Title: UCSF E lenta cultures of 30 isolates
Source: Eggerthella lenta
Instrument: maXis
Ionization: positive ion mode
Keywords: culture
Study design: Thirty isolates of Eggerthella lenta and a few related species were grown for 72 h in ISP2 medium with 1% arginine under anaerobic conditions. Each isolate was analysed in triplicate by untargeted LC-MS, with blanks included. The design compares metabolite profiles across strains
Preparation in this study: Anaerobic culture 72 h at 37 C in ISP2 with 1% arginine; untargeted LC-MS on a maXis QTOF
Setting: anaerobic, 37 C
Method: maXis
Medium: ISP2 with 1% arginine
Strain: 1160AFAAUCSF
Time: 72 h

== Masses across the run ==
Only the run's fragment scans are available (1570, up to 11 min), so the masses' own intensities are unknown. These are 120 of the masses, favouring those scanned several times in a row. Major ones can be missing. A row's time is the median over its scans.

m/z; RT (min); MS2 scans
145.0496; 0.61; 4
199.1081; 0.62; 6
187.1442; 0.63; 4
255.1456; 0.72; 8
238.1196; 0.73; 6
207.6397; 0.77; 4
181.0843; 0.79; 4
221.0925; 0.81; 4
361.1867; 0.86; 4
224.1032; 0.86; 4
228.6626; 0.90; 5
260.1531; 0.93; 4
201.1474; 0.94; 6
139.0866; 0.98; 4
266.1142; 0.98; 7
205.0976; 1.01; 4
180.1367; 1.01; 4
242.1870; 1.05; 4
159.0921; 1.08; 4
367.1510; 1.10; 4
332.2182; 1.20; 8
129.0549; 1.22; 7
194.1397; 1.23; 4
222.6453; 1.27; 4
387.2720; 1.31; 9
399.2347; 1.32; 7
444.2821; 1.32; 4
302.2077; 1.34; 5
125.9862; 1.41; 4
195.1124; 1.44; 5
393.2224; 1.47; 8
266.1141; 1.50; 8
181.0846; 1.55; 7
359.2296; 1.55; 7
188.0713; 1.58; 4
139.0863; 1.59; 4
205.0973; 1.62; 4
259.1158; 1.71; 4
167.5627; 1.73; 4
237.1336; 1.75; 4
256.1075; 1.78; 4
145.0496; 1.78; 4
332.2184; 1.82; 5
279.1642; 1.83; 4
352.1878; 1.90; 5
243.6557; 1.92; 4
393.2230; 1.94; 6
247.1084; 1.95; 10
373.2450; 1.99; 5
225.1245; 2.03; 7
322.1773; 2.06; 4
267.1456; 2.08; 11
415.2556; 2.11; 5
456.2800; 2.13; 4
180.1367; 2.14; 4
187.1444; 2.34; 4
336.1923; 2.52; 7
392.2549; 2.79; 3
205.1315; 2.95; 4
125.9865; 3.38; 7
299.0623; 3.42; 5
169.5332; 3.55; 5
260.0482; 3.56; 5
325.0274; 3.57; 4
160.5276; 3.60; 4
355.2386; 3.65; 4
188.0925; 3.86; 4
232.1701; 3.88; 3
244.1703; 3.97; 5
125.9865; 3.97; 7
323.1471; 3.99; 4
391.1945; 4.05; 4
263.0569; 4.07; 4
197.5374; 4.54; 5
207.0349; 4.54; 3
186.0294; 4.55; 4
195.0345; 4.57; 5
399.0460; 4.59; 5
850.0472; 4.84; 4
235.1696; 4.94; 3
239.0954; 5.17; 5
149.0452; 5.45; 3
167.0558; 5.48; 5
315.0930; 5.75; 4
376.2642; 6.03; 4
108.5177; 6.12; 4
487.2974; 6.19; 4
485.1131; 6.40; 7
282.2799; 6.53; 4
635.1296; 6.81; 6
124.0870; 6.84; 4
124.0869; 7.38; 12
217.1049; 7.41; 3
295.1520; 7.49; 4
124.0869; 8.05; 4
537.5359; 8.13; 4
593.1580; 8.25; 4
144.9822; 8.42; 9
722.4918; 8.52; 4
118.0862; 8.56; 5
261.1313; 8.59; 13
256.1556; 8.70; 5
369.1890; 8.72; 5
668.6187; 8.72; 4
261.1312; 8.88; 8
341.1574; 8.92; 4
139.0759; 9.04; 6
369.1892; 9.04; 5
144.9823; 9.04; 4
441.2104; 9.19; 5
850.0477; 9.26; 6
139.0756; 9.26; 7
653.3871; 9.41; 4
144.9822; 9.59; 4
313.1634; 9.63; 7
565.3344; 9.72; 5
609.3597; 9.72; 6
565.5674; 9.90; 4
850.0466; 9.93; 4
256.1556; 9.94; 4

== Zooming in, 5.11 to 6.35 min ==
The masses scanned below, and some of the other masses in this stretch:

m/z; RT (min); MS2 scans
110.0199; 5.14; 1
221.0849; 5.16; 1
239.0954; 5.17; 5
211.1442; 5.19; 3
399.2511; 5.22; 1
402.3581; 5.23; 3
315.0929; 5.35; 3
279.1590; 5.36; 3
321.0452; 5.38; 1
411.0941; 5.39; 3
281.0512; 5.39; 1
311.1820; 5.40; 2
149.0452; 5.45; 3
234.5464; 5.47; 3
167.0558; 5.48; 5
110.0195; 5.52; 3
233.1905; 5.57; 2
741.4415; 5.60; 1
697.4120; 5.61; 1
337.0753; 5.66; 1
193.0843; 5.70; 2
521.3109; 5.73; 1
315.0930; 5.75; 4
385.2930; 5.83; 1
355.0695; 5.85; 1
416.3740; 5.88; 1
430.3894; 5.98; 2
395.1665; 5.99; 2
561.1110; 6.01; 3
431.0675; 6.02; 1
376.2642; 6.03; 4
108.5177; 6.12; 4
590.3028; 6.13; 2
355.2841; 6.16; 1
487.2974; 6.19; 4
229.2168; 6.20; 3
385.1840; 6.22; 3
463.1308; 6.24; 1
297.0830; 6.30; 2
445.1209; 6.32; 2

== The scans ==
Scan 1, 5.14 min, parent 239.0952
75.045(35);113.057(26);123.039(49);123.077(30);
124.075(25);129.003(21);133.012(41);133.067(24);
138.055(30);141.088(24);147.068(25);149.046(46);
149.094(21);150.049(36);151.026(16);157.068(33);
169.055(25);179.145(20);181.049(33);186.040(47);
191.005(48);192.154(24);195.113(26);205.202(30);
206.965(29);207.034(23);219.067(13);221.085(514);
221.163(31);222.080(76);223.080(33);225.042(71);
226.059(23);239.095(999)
Reads as siloxane background ion. This scan alone may not settle the call. (p = 0.93)

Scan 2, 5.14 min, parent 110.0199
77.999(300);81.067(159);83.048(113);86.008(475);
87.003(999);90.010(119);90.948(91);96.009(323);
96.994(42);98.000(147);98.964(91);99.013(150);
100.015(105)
Reads as inorganic or metal-containing ion. This scan alone may not settle the call. (p = 0.80)

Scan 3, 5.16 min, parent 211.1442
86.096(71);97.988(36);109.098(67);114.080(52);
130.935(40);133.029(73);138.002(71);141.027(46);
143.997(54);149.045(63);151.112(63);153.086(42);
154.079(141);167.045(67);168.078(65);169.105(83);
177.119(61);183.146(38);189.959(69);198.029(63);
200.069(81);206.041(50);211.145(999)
Best ion formula, uncertain: C11H19N2O2+.

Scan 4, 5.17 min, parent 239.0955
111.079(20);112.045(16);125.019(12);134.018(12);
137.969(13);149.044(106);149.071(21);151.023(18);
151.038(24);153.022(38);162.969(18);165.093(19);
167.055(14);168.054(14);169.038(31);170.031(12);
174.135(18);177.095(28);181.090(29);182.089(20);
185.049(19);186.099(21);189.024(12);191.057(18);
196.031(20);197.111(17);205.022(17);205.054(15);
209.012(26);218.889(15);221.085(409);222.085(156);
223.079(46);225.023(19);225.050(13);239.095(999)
Reads as siloxane background ion. This scan alone may not settle the call. (p = 0.93)

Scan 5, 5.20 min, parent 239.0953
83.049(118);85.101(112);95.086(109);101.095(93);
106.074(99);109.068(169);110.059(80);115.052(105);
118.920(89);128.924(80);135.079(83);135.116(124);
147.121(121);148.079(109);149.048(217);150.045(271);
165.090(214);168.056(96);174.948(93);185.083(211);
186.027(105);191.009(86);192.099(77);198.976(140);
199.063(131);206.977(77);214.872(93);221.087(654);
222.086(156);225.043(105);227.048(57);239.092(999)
Reads as siloxane background ion. This scan alone may not settle the call. (p = 0.93)

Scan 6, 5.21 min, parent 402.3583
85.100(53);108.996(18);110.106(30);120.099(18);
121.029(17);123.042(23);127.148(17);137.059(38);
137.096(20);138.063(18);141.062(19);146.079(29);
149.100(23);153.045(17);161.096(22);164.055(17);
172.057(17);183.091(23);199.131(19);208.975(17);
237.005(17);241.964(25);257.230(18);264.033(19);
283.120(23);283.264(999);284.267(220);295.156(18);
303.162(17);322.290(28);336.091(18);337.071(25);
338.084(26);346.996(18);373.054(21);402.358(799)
Best ion formula, uncertain: C23H48NO4+. (p = 0.57).
Peak assignments: 402.358: precursor; 283.264: C18H35O2+ (loss of C5H13NO2)

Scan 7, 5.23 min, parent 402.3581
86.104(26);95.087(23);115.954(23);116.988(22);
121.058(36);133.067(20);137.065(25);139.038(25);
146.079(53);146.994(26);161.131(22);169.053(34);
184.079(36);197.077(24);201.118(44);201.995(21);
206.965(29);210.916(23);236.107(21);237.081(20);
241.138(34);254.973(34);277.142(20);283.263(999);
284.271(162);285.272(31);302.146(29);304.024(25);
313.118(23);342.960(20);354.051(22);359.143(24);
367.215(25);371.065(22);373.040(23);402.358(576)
Best ion formula, uncertain: C23H48NO4+. This scan alone may not settle the call. (p = 0.82).
Peak assignments: 402.358: precursor; 283.263: C18H35O2+ (loss of C5H13NO2)

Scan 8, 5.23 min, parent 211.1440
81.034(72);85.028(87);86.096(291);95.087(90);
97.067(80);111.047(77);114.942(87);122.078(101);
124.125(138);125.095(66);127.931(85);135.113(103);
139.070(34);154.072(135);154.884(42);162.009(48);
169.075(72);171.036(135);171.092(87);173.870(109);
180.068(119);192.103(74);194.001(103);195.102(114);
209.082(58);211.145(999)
Best ion formula, uncertain: C11H19N2O2+.

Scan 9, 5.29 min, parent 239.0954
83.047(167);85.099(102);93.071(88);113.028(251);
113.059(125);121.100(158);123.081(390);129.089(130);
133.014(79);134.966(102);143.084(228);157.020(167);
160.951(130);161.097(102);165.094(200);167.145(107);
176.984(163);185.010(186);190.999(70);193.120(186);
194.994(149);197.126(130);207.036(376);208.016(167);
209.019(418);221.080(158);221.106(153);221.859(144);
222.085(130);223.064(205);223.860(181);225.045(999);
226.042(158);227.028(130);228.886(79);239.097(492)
Reads as siloxane background ion. This scan alone may not settle the call. (p = 0.93)

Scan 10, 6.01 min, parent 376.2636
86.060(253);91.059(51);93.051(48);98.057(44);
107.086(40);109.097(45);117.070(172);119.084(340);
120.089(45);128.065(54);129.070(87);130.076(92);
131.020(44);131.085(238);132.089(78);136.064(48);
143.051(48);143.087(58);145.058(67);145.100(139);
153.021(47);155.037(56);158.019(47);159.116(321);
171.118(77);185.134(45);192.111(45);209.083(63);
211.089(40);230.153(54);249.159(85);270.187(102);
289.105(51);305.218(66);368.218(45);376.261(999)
Fragments with one fitting formula: 171.118 C13H15+, 131.085 C10H11+, 129.070 C10H9+, 117.070 C9H9+, 107.086 C8H11+, 86.060 C4H8NO+. No formula scored well. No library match.

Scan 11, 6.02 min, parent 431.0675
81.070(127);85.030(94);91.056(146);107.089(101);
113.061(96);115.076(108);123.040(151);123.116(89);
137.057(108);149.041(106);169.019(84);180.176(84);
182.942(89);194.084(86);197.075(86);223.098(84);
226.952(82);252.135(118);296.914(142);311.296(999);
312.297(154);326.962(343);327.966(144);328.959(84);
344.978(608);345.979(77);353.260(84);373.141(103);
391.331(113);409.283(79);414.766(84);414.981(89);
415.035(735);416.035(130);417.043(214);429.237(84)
Fragments with one fitting formula: 123.116 C9H15+, 115.076 C6H11O2+, 113.061 C6H9O2+, 81.070 C6H9+. No formula scored well. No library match.

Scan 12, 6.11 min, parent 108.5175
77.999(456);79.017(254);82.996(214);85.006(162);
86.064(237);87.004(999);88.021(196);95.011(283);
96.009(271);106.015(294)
No formula scored well. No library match.

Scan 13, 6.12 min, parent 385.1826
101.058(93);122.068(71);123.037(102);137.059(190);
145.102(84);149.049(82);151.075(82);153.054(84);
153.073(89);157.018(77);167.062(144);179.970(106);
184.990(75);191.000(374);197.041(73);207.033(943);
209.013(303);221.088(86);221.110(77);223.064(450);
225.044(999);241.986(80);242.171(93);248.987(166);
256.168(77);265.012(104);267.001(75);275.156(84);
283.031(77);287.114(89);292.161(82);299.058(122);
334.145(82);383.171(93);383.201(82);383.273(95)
Reads as siloxane background ion. This scan alone may not settle the call. (p = 0.93)

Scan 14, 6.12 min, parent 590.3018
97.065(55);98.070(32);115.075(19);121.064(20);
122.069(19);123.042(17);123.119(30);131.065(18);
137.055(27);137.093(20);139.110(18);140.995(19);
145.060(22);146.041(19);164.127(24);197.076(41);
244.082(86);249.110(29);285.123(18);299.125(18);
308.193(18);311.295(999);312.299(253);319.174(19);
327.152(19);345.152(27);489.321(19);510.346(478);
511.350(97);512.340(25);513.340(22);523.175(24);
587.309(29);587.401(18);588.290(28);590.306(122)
Best ion formula, uncertain: C25H52NO10S2+. (p = 0.67).
Peak assignments: 590.306: precursor; 510.346: C25H52NO7S+ (loss of SO3); 311.295: C20H39O2+; 97.065: C6H9O+
Possible structures for C25H52NO10S2 [M]+ (probability): CCCCCCCCCCCCCCCCCC(=O)OCC[N+](C)(CCOS(=O)(=O)O)CCOS(=O)(=O)O (in silico), p=16%; other, p=84%

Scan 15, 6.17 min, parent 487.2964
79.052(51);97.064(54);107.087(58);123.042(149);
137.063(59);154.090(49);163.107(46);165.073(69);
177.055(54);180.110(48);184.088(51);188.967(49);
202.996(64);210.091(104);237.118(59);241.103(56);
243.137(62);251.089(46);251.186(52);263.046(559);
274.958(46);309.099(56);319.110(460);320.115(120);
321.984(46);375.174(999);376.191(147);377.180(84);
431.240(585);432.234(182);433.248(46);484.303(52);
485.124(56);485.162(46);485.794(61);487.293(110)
C29H44O4P+; most likely C29H43O4P as [M+H]+. No structure assigned. This scan alone may not settle the call. (p = 0.72).
Peak assignments: 487.293: precursor; 433.248: C25H38O4P+ (loss of C4H6); 375.174: C21H28O4P+ (loss of C8H16); 319.110: C17H20O4P+ (loss of C12H24); 263.046: C13H12O4P+
Possible structures for C29H43O4P [M+H]+ (probability): CC(C)(C)c1cc2c(c(C(C)(C)C)c1)OP(=O)(O)Oc1c(cc(C(C)(C)C)cc1C(C)(C)C)C2, p=41%; C=CC(C)(C)c1ccc(OP(=O)(O)Oc2ccc(C(C)(C)C)cc2C(C)(C)C)c(C(C)(C)C)c1, p=4%; other, p=55%

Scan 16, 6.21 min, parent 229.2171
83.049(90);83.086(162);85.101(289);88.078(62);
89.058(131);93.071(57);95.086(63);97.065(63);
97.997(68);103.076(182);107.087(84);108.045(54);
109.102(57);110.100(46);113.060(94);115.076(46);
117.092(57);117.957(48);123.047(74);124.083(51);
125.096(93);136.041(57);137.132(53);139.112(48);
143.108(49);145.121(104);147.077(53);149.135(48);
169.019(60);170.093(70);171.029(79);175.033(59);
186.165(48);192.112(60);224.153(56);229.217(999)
Ion formula C14H29O2+; adduct and structure open.

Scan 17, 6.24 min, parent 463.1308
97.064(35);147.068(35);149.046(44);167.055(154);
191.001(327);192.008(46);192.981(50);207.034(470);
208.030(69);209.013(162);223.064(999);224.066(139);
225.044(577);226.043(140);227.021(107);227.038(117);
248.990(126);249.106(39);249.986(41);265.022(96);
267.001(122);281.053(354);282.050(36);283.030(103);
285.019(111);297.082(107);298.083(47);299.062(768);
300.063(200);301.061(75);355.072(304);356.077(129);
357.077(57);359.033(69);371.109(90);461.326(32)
No formula scored well. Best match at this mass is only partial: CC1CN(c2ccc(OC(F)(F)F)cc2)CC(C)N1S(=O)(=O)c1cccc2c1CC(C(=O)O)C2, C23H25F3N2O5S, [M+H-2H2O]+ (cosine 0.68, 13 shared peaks).

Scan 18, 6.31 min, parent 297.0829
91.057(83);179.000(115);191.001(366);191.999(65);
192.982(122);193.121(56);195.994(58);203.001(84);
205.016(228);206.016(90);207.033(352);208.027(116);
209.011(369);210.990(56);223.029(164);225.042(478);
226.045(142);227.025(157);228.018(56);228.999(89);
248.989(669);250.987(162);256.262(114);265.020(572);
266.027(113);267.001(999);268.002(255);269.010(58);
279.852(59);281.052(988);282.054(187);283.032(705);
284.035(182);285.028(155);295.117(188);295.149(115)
Reads as siloxane background ion. (p = 0.57)

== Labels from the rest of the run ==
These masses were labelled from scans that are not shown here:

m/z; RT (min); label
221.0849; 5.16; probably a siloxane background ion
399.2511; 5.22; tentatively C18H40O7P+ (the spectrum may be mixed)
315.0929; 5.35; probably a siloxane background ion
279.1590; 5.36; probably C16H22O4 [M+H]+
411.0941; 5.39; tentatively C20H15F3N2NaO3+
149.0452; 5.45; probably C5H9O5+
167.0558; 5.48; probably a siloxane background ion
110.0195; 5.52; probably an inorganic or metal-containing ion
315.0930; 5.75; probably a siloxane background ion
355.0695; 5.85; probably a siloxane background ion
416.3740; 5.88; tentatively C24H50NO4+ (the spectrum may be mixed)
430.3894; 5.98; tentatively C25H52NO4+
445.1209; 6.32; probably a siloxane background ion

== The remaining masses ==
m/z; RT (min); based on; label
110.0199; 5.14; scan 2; probably an inorganic or metal-containing ion
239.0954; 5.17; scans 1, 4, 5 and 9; probably a siloxane background ion
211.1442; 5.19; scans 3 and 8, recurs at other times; tentatively C11H19N2O2+ (perhaps background, or a peak's tail)
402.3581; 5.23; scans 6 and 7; tentatively C23H48NO4+
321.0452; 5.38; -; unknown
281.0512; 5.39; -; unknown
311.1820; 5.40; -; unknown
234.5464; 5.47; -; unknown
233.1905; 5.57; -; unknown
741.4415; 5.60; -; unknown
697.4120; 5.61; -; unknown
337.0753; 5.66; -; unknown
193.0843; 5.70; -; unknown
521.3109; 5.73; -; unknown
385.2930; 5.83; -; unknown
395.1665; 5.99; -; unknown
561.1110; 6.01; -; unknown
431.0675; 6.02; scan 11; unknown
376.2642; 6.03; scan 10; unknown
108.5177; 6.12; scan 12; unknown
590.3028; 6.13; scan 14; tentatively C25H52NO10S2+
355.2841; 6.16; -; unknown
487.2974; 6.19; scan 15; probably C29H43O4P [M+H]+
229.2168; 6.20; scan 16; probably C14H29O2+
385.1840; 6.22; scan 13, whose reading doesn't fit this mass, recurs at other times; unknown (perhaps background, or a peak's tail)
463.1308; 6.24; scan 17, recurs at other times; unknown (perhaps background, or a peak's tail)
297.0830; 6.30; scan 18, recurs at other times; probably a siloxane background ion (perhaps background, or a peak's tail)